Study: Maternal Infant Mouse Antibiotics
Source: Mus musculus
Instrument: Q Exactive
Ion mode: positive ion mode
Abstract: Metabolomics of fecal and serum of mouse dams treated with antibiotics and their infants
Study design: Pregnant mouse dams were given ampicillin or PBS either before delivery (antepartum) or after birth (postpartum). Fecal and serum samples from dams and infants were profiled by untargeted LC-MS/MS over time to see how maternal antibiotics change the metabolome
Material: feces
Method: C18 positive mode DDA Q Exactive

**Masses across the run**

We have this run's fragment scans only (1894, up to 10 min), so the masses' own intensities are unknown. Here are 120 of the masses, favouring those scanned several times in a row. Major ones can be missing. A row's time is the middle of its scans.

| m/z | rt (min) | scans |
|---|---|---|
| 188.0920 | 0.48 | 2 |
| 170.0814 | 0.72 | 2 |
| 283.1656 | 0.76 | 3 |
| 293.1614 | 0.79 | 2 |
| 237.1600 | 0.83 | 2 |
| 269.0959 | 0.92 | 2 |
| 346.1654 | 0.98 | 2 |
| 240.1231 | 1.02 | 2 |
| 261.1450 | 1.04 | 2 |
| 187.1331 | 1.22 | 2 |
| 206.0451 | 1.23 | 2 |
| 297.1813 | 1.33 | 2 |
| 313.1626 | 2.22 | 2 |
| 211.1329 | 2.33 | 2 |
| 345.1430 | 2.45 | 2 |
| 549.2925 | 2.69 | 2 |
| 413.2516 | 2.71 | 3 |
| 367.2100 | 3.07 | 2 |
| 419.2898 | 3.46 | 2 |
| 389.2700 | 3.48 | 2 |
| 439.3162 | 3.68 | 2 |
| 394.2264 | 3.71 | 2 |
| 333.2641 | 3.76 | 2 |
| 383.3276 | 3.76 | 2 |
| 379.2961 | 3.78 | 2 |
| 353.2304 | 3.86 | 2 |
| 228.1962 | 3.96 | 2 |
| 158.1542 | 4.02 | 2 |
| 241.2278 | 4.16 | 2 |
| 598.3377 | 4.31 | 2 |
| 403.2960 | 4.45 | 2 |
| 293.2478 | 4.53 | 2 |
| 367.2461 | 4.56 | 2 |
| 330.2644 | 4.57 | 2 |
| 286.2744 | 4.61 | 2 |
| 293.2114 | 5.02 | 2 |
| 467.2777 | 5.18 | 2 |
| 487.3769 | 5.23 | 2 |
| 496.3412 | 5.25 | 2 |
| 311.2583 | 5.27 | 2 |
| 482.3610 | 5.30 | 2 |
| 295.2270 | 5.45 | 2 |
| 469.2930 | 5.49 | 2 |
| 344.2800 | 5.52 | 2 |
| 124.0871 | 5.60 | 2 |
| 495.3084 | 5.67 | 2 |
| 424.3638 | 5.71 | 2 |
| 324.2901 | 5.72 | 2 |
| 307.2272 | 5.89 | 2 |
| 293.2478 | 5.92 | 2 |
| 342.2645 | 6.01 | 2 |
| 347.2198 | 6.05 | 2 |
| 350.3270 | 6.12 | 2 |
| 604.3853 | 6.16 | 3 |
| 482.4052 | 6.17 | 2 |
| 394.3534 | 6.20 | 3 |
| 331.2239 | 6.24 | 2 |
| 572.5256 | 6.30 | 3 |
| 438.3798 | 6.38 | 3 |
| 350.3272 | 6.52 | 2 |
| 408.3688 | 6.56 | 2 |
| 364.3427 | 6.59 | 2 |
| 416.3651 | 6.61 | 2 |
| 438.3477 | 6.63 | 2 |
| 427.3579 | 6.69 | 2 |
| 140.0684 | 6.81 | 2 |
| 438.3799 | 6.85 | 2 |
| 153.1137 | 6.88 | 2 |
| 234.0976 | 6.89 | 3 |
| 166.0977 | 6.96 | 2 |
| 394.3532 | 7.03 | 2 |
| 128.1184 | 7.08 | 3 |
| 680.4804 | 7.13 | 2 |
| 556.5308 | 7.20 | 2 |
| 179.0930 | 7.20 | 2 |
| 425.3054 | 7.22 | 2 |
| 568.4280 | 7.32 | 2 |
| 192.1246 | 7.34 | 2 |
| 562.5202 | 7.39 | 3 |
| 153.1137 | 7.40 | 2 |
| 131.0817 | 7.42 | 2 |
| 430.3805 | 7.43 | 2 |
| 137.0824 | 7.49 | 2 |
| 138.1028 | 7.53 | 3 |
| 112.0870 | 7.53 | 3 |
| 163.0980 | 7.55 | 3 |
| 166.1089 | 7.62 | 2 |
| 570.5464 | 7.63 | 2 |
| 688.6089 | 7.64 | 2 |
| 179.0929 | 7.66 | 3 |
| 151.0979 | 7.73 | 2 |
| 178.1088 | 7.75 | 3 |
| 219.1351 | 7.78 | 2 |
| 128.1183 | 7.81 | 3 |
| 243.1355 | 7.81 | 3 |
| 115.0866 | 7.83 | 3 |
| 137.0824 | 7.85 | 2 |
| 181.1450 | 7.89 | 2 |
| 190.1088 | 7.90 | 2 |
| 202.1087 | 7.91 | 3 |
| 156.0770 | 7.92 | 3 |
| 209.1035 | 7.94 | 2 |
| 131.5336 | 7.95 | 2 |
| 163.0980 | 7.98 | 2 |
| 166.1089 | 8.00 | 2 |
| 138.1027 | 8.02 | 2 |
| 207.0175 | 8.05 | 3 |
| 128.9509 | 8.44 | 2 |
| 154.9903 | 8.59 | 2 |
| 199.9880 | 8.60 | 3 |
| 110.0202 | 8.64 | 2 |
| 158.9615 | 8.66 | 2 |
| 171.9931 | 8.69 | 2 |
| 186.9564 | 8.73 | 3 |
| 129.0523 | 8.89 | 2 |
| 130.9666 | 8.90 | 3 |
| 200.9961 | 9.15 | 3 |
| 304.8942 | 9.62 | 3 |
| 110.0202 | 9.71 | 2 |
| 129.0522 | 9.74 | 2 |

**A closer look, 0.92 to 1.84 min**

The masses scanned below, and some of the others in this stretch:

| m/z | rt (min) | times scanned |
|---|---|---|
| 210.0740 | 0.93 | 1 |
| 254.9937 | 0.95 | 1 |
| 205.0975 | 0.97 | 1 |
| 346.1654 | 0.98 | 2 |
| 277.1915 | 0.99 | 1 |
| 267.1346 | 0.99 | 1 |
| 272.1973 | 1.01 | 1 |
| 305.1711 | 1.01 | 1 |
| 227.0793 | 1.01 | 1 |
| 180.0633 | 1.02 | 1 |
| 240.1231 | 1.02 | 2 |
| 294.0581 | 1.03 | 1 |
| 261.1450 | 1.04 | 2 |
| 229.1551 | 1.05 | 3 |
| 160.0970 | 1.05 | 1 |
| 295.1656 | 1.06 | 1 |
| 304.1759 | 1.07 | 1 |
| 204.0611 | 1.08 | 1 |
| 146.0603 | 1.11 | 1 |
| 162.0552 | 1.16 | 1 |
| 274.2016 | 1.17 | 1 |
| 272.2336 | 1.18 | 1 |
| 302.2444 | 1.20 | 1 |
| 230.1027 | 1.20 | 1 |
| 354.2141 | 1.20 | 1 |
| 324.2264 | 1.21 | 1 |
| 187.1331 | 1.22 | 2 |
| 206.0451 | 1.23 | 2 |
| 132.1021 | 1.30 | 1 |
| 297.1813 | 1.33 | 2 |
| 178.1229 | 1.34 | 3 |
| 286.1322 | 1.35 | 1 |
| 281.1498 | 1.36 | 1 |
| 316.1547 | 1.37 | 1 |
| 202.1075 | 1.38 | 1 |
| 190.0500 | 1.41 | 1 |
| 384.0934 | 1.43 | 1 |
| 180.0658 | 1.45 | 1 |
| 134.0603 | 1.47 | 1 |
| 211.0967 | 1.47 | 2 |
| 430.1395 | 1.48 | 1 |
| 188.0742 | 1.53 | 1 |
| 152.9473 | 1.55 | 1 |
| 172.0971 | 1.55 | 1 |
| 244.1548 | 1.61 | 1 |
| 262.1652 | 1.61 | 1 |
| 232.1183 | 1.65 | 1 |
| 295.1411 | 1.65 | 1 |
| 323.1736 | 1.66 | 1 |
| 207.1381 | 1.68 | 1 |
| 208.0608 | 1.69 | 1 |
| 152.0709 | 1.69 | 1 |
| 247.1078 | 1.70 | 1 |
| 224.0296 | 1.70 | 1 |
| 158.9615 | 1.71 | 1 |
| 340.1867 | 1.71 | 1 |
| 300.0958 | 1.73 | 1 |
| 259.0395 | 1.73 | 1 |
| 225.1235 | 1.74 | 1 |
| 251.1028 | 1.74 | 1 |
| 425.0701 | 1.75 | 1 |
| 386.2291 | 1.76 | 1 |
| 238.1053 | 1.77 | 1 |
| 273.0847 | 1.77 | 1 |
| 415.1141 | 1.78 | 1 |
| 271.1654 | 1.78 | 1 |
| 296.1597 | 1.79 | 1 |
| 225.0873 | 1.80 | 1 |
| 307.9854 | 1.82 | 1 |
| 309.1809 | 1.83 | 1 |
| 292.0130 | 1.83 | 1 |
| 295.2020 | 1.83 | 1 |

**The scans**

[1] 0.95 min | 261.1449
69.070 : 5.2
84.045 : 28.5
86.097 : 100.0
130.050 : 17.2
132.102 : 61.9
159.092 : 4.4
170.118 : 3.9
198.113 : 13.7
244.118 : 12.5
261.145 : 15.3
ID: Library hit: gamma-Glutamylleucine; C11H20N2O5; [M+H]+; CC(C)CC(N=C(O)CCC(N)C(=O)O)C(=O)O. No standard was run, so an isomer is possible.
Peak assignments:
261.145 C11H21N2O5+ (precursor)
244.118 C11H18NO5+
198.113 C10H16NO3+
170.118 C9H16NO2+
132.102 C6H14NO2+
130.050 C5H8NO3+
86.097 C5H12N+
84.045 C4H6NO+

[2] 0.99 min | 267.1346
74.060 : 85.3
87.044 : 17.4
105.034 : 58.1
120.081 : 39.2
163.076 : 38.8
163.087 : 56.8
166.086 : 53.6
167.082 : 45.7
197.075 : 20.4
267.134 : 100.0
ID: Tentatively H-Thr-Phe-OH, CC(O)C(N)C(=O)NC(Cc1ccccc1)C(=O)O or a related isomer (C13H18N2O4, [M+H]+). Confidence 0.61. Likely class: Carboxylic acids and derivatives.
Candidates for C13H18N2O4 [M+H]+, with the chance of each:
H-Thr-Phe-OH, CC(O)C(N)C(=O)NC(Cc1ccccc1)C(=O)O (0.11)
not listed (0.89)
Peak assignments:
267.134 C13H19N2O4+ (precursor)
167.082 C8H11N2O2+
166.086 C9H12NO2+
163.087 C9H11N2O+
163.076 C10H11O2+
120.081 C8H10N+
105.034 C7H5O+
87.044 C4H7O2+
74.060 C3H8NO+

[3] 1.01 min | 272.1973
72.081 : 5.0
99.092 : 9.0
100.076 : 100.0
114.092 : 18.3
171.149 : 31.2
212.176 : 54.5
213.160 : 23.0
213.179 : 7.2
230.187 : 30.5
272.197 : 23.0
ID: Tentatively N-[4-[3-acetamidopropyl(acetyl)amino]butyl]acetamide, CC(=O)NCCCCN(CCCNC(C)=O)C(C)=O (C13H25N3O3, [M+H]+). Confidence 0.55. Likely class: Carboxylic acids and derivatives.
Candidates for C13H25N3O3 [M+H]+, with the chance of each:
N-[4-[3-acetamidopropyl(acetyl)amino]butyl]acetamide, CC(=O)NCCCCN(CCCNC(C)=O)C(C)=O (0.55)
not listed (0.45)
Peak assignments:
272.197 C13H26N3O3+ (precursor)
230.187 C11H24N3O2+
213.160 C11H21N2O2+
212.176 C11H22N3O+
171.149 C9H19N2O+
114.092 C6H12NO+
100.076 C5H10NO+
99.092 C5H11N2+
72.081 C4H10N+

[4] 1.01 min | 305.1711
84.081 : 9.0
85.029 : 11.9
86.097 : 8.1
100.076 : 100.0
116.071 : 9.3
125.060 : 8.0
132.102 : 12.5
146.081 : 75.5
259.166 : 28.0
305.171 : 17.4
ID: C13H25N2O6+; most likely C13H24N2O6 as [M+H]+. No structure assigned. Confidence 1.00. Likely class: Carboxylic acids and derivatives.
Peak assignments:
305.171 C13H25N2O6+ (precursor)
259.166 C12H23N2O4+
146.081 C6H12NO3+
132.102 C6H14NO2+
125.060 C7H9O2+
116.071 C5H10NO2+
100.076 C5H10NO+
86.097 C5H12N+
85.029 C4H5O2+
84.081 C5H10N+

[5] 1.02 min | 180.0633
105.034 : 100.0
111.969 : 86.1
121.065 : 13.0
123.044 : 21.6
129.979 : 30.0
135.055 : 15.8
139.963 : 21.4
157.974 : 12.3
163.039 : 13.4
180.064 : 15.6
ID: Composition C7H11NNaO3+; not identified further. Another ion of the same compound would help confirm this. Some main peaks are unassigned, so the spectrum may be mixed.

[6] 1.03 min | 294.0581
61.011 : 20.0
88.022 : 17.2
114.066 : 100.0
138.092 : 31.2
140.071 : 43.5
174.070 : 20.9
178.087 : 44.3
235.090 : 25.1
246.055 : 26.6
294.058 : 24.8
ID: Precursor loses CH4S to 246.055. Small ions: 140.071 C7H10NO2+, 138.092 C8H12NO+, 114.066 C4H8N3O+. No confident formula. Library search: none.

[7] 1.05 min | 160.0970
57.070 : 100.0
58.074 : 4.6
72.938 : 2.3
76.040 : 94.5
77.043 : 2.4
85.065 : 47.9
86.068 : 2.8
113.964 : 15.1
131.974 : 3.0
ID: C7H14NO3+; most likely C7H13NO3 as [M+H]+. No structure assigned. Confidence 0.98. Likely class: Carboxylic acids and derivatives.
Candidates for C7H13NO3 [M+H]+, with the chance of each:
Gly-C5:0, CCCCC(=O)NCC(=O)O (0.20)
Isovalerylglycine, CC(C)CC(=O)NCC(=O)O (0.08)
not listed (0.72)
Peak assignments:
85.065 C5H9O+
76.040 C2H6NO2+
57.070 C4H9+

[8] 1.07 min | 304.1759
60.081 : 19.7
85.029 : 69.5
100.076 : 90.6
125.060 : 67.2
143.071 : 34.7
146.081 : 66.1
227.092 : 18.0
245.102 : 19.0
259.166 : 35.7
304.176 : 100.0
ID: CAR 7:1;O2, C14H25NO6, [M+H]+; acylcarnitine by its class-specific fragments. Only the carbons, unsaturation and extra oxygens of the chain are known.
Peak assignments:
304.176 C14H26NO6+ (precursor)
245.102 C11H17O6+
227.092 C11H15O5+
146.081 C6H12NO3+
143.071 C7H11O3+
125.060 C7H9O2+
100.076 C5H10NO+
85.029 C4H5O2+
60.081 C3H10N+

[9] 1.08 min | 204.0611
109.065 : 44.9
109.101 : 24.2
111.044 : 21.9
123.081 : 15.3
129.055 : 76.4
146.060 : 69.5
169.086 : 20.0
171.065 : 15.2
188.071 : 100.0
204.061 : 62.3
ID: Elutes with scan 7, and together they fit one molecule, C7H13NO3, as [M+H]+ there and [M+2Na-H]+ here. From this scan alone: Small ions: 171.065 C8H11O4+, 129.055 C6H9O3+. No confident formula. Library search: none.

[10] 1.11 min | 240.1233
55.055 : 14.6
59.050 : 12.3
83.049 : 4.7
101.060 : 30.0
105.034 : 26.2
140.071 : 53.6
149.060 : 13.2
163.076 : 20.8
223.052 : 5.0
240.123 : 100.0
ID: Tentative composition C12H18NO4+. Confidence 0.83.
Peak assignments:
240.123 C12H18NO4+ (precursor)
163.076 C10H11O2+
149.060 C9H9O2+
140.071 C7H10NO2+
105.034 C7H5O+
101.060 C5H9O2+
83.049 C5H7O+
59.050 C3H7O+
55.055 C4H7+

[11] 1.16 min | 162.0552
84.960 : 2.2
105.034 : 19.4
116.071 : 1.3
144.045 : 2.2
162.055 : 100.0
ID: Composition C9H8NO2+; not identified further. Confidence 1.00.
Peak assignments:
162.055 C9H8NO2+ (precursor)
144.045 C9H6NO+
105.034 C7H5O+

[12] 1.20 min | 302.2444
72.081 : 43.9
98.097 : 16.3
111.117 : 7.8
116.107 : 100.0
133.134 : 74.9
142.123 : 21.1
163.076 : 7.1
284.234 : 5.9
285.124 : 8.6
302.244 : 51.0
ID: C15H32N3O3+; most likely C15H31N3O3 as [M+H]+. No structure assigned. Confidence 0.83. Likely class: Carboxylic acids and derivatives.
Peak assignments:
302.244 C15H32N3O3+ (precursor)
284.234 C15H30N3O2+
163.076 C10H11O2+
142.123 C8H16NO+
133.134 C6H17N2O+
116.107 C6H14NO+
111.117 C8H15+
98.097 C6H12N+
72.081 C4H10N+

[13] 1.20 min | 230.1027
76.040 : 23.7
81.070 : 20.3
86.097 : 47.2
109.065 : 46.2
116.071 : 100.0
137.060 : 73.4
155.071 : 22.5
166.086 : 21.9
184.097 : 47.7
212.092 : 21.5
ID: C10H16NO5+; most likely C10H15NO5 as [M+H]+. No structure assigned. Confidence 0.91. Likely class: Carboxylic acids and derivatives.
Peak assignments:
212.092 C10H14NO4+
184.097 C9H14NO3+
166.086 C9H12NO2+
155.071 C8H11O3+
137.060 C8H9O2+
116.071 C5H10NO2+
109.065 C7H9O+
86.097 C5H12N+
81.070 C6H9+
76.040 C2H6NO2+

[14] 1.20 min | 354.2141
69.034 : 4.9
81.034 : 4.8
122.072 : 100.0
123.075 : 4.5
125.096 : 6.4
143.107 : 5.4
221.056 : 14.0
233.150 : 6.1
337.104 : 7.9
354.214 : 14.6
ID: Small ions: 143.107 C8H15O2+, 125.096 C8H13O+, 122.072 C6H8N3+. Ranked ion formulas (unconfirmed): C16H28N5O4+ 0.34. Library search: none.

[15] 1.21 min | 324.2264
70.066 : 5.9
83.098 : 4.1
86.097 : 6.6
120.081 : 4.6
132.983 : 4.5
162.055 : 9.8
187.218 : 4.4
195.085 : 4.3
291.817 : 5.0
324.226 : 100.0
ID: Appears at about the same time as scan 12, and together they fit one molecule, C15H31N3O3, as [M+H]+ there and [M+Na]+ here. The ion is then C15H31N3NaO3+.

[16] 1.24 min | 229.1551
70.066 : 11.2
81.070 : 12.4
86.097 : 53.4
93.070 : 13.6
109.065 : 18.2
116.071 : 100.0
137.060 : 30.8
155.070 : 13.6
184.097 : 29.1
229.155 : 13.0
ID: C11H21N2O3+; most likely C11H20N2O3 as [M+H]+. No structure assigned. Confidence 0.97. Likely class: Carboxylic acids and derivatives.
Candidates for C11H20N2O3 [M+H]+, with the chance of each:
Leucylproline, CC(C)CC(N)C(=O)N1CCCC1C(=O)O (0.22)
H-Ile-Pro-OH, CCC(C)C(N)C(=O)N1CCCC1C(=O)O (0.13)
not listed (0.65)
Peak assignments:
229.155 C11H21N2O3+ (precursor)
184.097 C9H14NO3+
155.070 C8H11O3+
137.060 C8H9O2+
116.071 C5H10NO2+
109.065 C7H9O+
93.070 C7H9+
86.097 C5H12N+
81.070 C6H9+
70.066 C4H8N+

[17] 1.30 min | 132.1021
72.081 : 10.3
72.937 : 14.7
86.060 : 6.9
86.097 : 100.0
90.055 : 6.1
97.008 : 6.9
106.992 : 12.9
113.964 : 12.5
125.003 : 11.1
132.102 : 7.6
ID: C6H14NO2+; most likely C6H13NO2 as [M+H]+. No structure assigned. Confidence 0.97. Likely class: Carboxylic acids and derivatives.
Candidates for C6H13NO2 [M+H]+, with the chance of each:
Leucine, CC(C)CC(N)C(=O)O (0.14)
Isoleucine, CCC(C)C(N)C(=O)O (0.12)
Norleucine, CCCCC(N)C(=O)O (0.05)
not listed (0.69)
Peak assignments:
132.102 C6H14NO2+ (precursor)
90.055 C3H8NO2+
86.097 C5H12N+
86.060 C4H8NO+
72.081 C4H10N+

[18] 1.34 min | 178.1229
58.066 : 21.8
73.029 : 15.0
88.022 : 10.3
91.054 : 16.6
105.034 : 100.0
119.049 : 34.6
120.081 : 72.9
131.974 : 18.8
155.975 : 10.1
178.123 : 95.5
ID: Composition C11H16NO+; not identified further. Confidence 0.98.
Candidates for C11H15NO [M+H]+, with the chance of each:
4-anilinopentan-2-one, CC(=O)CC(C)Nc1ccccc1 (0.15)
not listed (0.85)
Peak assignments:
178.123 C11H16NO+ (precursor)
120.081 C8H10N+
119.049 C8H7O+
105.034 C7H5O+
91.054 C7H7+
58.066 C3H8N+

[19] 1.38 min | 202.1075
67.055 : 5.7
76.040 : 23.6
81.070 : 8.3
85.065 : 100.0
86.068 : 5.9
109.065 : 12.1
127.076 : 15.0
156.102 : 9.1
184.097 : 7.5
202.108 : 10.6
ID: Composition C9H16NO4+; not identified further. Confidence 1.00. Likely class: Carboxylic acids and derivatives.
Peak assignments:
202.108 C9H16NO4+ (precursor)
184.097 C9H14NO3+
156.102 C8H14NO2+
127.076 C7H11O2+
109.065 C7H9O+
85.065 C5H9O+
81.070 C6H9+
76.040 C2H6NO2+
67.055 C5H7+

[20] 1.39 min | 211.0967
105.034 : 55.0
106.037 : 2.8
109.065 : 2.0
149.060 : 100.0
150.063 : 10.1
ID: C11H15O4+; most likely C11H14O4 as [M+H]+. No structure assigned. Confidence 0.99. Likely class: Benzene and substituted derivatives.
Candidates for C11H14O4 [M+H]+, with the chance of each:
2-(2-Hydroxyethoxy)ethyl benzoate, O=C(OCCOCCO)c1ccccc1 (0.57)
not listed (0.43)
Peak assignments:
149.060 C9H9O2+
105.034 C7H5O+

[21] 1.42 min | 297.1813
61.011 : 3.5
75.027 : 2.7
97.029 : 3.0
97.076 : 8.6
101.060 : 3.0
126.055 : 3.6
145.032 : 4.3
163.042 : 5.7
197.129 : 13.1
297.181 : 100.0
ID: Tentative composition C15H25N2O4+. A better scan would help confirm this. Confidence 0.77.
Peak assignments:
297.181 C15H25N2O4+ (precursor)
197.129 C10H17N2O2+
126.055 C6H8NO2+
101.060 C5H9O2+
97.076 C5H9N2+
97.029 C5H5O2+

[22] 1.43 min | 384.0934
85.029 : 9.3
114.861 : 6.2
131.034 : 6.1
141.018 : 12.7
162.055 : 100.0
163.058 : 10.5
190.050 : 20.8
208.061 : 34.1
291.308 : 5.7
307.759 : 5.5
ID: C16H18NO10+; most likely C16H17NO10 as [M+H]+. No structure assigned. Confidence 0.96. Likely class: Organooxygen compounds.
Peak assignments:
208.061 C10H10NO4+
190.050 C10H8NO3+
162.055 C9H8NO2+
141.018 C6H5O4+
131.034 C5H7O4+
85.029 C4H5O2+

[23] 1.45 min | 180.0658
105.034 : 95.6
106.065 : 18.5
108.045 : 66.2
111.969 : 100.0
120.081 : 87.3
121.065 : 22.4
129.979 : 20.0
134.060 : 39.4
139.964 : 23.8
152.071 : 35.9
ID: Composition C9H10NO3+; not identified further. Confidence 0.98.
Candidates, with the chance of each:
2-[2-formyl-5-(hydroxymethyl)pyrrol-1-yl]propanoic acid, CC(C(=O)O)n1c(C=O)ccc1CO as [M+H-H2O]+ (in silico) (0.09)
CC1C(=O)OCc2ccc(C=O)n21 as [M+H]+ (0.08)
not listed (0.83)
Peak assignments:
152.071 C8H10NO2+
134.060 C8H8NO+
121.065 C8H9O+
108.045 C6H6NO+
106.065 C7H8N+
105.034 C7H5O+

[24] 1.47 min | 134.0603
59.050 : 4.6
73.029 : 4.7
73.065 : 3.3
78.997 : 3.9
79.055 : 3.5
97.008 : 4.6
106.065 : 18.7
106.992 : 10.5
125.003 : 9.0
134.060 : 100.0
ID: Composition C8H8NO+; not identified further. Possibly formed in the source.

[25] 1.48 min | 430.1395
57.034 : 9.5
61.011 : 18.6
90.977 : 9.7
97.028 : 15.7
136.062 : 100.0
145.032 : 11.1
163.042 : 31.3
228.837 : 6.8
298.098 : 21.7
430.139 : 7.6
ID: C16H24N5O7S+; most likely C16H23N5O7S as [M+H]+. No structure assigned. Confidence 0.86. Likely class: 5'-deoxyribonucleosides.
Candidates for C16H23N5O7S [M+H]+, with the chance of each:
CSCC1OC(n2cnc3c(NC4OC(CO)C(O)C4O)ncnc32)C(O)C1O (in silico) (0.20)
not listed (0.80)
Peak assignments:
430.139 C16H24N5O7S+ (precursor)
298.098 C11H16N5O3S+
163.042 C6H11O3S+
145.032 C6H9O2S+
136.062 C5H6N5+
97.028 C5H5O2+
61.011 C2H5S+
57.034 C3H5O+

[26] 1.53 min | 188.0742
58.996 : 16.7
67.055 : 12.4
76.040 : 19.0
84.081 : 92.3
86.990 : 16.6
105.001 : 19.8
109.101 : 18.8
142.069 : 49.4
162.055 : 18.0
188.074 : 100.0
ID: Composition C8H14NO2S+; not identified further. Confidence 0.91. Likely class: Carboxylic acids and derivatives.
Peak assignments:
188.074 C8H14NO2S+ (precursor)
142.069 C7H12NS+
109.101 C8H13+
105.001 C3H5O2S+
86.990 C3H3OS+
84.081 C5H10N+
76.040 C2H6NO2+
67.055 C5H7+
58.996 C2H3S+

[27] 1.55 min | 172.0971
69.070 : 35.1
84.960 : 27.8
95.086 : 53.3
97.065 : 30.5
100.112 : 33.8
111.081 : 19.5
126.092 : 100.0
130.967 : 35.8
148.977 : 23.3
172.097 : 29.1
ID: C8H14NO3+; most likely C8H13NO3 as [M+H]+. No structure assigned. Confidence 0.94.
Peak assignments:
172.097 C8H14NO3+ (precursor)
126.092 C7H12NO+
111.081 C7H11O+
100.112 C6H14N+
97.065 C6H9O+
95.086 C7H11+
69.070 C5H9+

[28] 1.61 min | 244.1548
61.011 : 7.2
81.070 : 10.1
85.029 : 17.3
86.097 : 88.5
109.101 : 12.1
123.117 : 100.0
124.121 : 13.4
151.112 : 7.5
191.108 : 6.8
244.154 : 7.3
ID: Composition C12H22NO4+; not identified further. Confidence 0.99. Likely class: Carboxylic acids and derivatives.
Peak assignments:
244.154 C12H22NO4+ (precursor)
191.108 C12H15O2+
151.112 C10H15O+
123.117 C9H15+
109.101 C8H13+
86.097 C5H12N+
85.029 C4H5O2+
81.070 C6H9+

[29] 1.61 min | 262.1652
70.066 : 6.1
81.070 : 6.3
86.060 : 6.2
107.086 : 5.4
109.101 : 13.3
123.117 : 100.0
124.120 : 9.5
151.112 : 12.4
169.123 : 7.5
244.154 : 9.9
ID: Composition C12H24NO5+; not identified further. Confidence 1.00. Likely class: Carboxylic acids and derivatives.
Peak assignments:
244.154 C12H22NO4+
169.123 C10H17O2+
151.112 C10H15O+
123.117 C9H15+
109.101 C8H13+
107.086 C8H11+
86.060 C4H8NO+
81.070 C6H9+
70.066 C4H8N+

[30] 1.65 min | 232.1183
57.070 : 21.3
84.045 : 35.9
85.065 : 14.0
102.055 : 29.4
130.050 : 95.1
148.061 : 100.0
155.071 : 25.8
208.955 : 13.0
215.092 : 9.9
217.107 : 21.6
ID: C10H18NO5+; most likely C10H17NO5 as [M+H]+. No structure assigned. Confidence 0.96. Likely class: Carboxylic acids and derivatives.
Candidates for C10H17NO5 [M+H]+, with the chance of each:
CC(C)CC(=O)NC(CCC(=O)O)C(=O)O (0.32)
Glu-C5:0, CCCCC(=O)NC(CCC(=O)O)C(=O)O (in silico) (0.03)
not listed (0.65)
Peak assignments:
215.092 C10H15O5+
155.071 C8H11O3+
148.061 C5H10NO4+
130.050 C5H8NO3+
102.055 C4H8NO2+
85.065 C5H9O+
84.045 C4H6NO+
57.070 C4H9+

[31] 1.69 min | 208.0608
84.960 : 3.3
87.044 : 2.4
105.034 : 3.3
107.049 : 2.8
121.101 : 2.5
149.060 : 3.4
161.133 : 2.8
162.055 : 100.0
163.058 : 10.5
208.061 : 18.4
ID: Composition C10H10NO4+; not identified further. Confidence 0.99.
Peak assignments:
208.061 C10H10NO4+ (precursor)
162.055 C9H8NO2+

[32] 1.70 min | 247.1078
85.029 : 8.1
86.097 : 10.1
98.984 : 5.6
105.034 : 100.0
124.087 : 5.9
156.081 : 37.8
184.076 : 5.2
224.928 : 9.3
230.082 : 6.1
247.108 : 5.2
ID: Composition C13H15N2O3+; not identified further. Confidence 0.98.
Peak assignments:
247.108 C13H15N2O3+ (precursor)
230.082 C13H12NO3+
184.076 C12H10NO+
156.081 C11H10N+
105.034 C7H5O+
85.029 C4H5O2+

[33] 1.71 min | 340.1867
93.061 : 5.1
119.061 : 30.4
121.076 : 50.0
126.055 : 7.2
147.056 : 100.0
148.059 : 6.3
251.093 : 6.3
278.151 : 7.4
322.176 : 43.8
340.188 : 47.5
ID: C16H26N3O5+; most likely C16H25N3O5 as [M+H]+. No structure assigned. Confidence 0.85. Likely class: Carboxylic acids and derivatives.
Peak assignments:
340.188 C16H26N3O5+ (precursor)
322.176 C16H24N3O4+
278.151 C14H20N3O3+
147.056 C8H7N2O+
126.055 C6H8NO2+
121.076 C7H9N2+
119.061 C7H7N2+

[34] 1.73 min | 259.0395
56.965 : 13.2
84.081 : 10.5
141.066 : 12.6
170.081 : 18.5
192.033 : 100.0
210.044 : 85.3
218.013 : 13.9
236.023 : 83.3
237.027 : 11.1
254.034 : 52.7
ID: Reads as metal adduct ion. Confidence 0.66.

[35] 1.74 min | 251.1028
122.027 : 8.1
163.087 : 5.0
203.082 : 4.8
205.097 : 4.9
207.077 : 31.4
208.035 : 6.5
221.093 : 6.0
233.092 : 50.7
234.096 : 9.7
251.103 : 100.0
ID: Composition C12H15N2O4+; not identified further. Confidence 0.99.
Peak assignments:
251.103 C12H15N2O4+ (precursor)
233.092 C12H13N2O3+
221.093 C11H13N2O3+
207.077 C10H11N2O3+
205.097 C11H13N2O2+
203.082 C11H11N2O2+
163.087 C9H11N2O+

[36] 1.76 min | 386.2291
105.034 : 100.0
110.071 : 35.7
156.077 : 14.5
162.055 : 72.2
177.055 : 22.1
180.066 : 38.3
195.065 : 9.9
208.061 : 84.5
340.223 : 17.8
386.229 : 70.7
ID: Tentative composition C18H32N3O6+. Confidence 0.51.
Peak assignments:
386.229 C18H32N3O6+ (precursor)
340.223 C17H30N3O4+
208.061 C10H10NO4+
195.065 C10H11O4+
180.066 C9H10NO3+
177.055 C10H9O3+
162.055 C9H8NO2+
156.077 C6H10N3O2+
110.071 C5H8N3+
105.034 C7H5O+

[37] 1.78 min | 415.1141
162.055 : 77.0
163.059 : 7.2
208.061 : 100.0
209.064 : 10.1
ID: Composition C20H19N2O8+; not identified further. Confidence 0.98.
Peak assignments:
208.061 C10H10NO4+
162.055 C9H8NO2+

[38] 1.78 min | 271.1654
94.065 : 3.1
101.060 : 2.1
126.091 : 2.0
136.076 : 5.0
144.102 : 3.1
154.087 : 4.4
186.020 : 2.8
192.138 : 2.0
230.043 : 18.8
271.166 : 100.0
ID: Tentative composition C13H23N2O4+. Another ion of the same compound would help confirm this. Confidence 0.61.
Peak assignments:
271.166 C13H23N2O4+ (precursor)
192.138 C12H18NO+
154.087 C8H12NO2+
144.102 C7H14NO2+
136.076 C8H10NO+
126.091 C7H12NO+
101.060 C5H9O2+
94.065 C6H8N+

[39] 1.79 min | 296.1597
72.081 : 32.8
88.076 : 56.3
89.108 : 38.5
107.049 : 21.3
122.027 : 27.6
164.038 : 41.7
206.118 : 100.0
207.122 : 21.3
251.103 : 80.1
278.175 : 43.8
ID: Precursor loses C2H7N to 251.103. Small ions: 107.049 C7H7O+, 89.108 C4H13N2+, 88.076 C4H10NO+, 72.081 C4H10N+. No confident formula. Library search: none.

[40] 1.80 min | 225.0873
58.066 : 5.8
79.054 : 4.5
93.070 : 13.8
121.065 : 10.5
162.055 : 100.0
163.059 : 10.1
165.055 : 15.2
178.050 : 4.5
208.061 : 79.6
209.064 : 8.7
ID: C10H13N2O4+; most likely C10H9NO4 as [M+NH4]+. No structure assigned. Confidence 0.94.
Peak assignments:
208.061 C10H10NO4+
178.050 C9H8NO3+
165.055 C9H9O3+
162.055 C9H8NO2+
121.065 C8H9O+
93.070 C7H9+
79.054 C6H7+
58.066 C3H8N+

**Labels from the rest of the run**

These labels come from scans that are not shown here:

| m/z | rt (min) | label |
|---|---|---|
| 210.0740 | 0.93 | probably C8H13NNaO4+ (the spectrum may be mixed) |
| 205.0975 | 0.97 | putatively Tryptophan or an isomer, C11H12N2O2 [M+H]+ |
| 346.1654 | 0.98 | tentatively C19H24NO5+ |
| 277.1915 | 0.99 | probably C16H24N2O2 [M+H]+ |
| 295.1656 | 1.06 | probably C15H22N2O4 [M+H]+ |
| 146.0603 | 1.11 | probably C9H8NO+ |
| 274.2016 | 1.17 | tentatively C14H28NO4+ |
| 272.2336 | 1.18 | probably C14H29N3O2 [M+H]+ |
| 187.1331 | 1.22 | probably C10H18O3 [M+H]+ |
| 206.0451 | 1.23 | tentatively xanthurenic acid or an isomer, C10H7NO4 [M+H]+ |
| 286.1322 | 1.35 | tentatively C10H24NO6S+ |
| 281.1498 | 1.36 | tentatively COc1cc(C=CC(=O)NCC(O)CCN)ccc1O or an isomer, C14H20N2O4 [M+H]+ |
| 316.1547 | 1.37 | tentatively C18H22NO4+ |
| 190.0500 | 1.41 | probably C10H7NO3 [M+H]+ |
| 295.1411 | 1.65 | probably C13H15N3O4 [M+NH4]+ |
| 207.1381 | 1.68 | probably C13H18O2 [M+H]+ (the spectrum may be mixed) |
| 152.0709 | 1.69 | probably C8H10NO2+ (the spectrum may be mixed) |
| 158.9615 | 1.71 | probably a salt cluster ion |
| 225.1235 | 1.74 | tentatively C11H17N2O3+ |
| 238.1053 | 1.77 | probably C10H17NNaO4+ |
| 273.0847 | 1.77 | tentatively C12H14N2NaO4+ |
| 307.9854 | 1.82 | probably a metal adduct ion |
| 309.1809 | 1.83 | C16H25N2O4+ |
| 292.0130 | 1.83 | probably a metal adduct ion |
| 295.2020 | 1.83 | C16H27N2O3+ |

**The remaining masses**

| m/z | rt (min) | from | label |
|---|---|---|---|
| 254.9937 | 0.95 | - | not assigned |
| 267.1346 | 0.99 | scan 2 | tentatively H-Thr-Phe-OH or an isomer, C13H18N2O4 [M+H]+ |
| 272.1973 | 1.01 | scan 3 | tentatively N-[4-[3-acetamidopropyl(acetyl)amino]butyl]acetamide, C13H25N3O3 [M+H]+ |
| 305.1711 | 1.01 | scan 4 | probably C13H24N2O6 [M+H]+ |
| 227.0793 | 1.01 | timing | probably [M+Na]+ of the molecule that gives 205.0975 (putatively Tryptophan or an isomer) |
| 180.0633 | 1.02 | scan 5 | probably C7H11NNaO3+ (the spectrum may be mixed) |
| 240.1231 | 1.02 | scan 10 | tentatively C12H18NO4+ |
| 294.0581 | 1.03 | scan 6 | not assigned |
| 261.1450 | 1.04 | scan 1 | putatively gamma-Glutamylleucine or an isomer, C11H20N2O5 [M+H]+ |
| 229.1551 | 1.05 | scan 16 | probably C11H20N2O3 [M+H]+ |
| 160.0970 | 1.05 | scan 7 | probably C7H13NO3 [M+H]+ |
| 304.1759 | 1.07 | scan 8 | CAR 7:1;O2, C14H25NO6 [M+H]+ |
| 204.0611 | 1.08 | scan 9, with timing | probably [M+2Na-H]+ of the molecule that gives 160.0970 (C7H13NO3) |
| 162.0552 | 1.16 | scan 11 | C9H8NO2+ |
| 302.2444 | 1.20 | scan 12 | probably C15H31N3O3 [M+H]+ |
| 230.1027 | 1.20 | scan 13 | probably C10H15NO5 [M+H]+ |
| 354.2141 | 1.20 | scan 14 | not assigned |
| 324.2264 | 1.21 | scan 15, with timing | probably [M+Na]+ of the molecule that gives 302.2444 (C15H31N3O3) |
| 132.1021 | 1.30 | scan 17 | probably C6H13NO2 [M+H]+ |
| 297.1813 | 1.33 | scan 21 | tentatively C15H25N2O4+ |
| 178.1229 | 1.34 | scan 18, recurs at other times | C11H16NO+ (perhaps background, or a peak's tail) |
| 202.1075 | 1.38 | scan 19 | C9H16NO4+ |
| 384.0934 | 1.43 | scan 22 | probably C16H17NO10 [M+H]+ |
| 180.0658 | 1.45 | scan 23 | C9H10NO3+ |
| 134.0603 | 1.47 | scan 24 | probably C8H8NO+ |
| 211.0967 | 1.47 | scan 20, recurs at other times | probably C11H14O4 [M+H]+ (perhaps background, or a peak's tail) |
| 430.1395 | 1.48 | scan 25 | probably C16H23N5O7S [M+H]+ |
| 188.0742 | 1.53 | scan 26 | C8H14NO2S+ |
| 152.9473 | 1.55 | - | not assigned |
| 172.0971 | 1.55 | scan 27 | probably C8H13NO3 [M+H]+ |
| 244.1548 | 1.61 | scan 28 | C12H22NO4+ |
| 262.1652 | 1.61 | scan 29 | C12H24NO5+ |
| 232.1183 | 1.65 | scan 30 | probably C10H17NO5 [M+H]+ |
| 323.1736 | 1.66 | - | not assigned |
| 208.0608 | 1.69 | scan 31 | C10H10NO4+ |
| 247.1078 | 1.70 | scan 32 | C13H15N2O3+ |
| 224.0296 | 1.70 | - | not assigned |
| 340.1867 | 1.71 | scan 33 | probably C16H25N3O5 [M+H]+ |
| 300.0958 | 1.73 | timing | probably [M+Na]+ of the molecule that gives 295.1411 (C13H15N3O4) |
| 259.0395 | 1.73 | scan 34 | probably a metal adduct ion |
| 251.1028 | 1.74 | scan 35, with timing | C12H15N2O4+, though it may just be [M+2Na-H]+ of the molecule that gives 207.1381 (C13H18O2) |
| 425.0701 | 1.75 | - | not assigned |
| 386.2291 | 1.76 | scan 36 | tentatively C18H32N3O6+ |
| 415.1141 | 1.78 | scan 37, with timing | probably [2M+H]+ of the molecule that gives 225.0873 (C10H9NO4) |
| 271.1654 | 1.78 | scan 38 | tentatively C13H23N2O4+ |
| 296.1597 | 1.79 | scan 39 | not assigned |
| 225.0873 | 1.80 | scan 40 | probably C10H9NO4 [M+NH4]+ |

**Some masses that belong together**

- At 0.97 min, 2 masses probably come from one molecule, putatively Tryptophan or an isomer (C11H12N2O2): 205.0975 [M+H]+ and 227.0793 [M+Na]+.
- At 1.05 min, 2 masses probably come from one molecule, C7H13NO3: 160.0970 [M+H]+ and 204.0611 [M+2Na-H]+.
- At 1.20 min, 2 masses probably come from one molecule, C15H31N3O3: 302.2444 [M+H]+ and 324.2264 [M+Na]+.
- At 1.65 min, 2 masses probably come from one molecule, C13H15N3O4: 295.1411 [M+NH4]+ and 300.0958 [M+Na]+.
- At 1.80 min, 2 masses probably come from one molecule, C10H9NO4: 225.0873 [M+NH4]+ and 415.1141 [2M+H]+.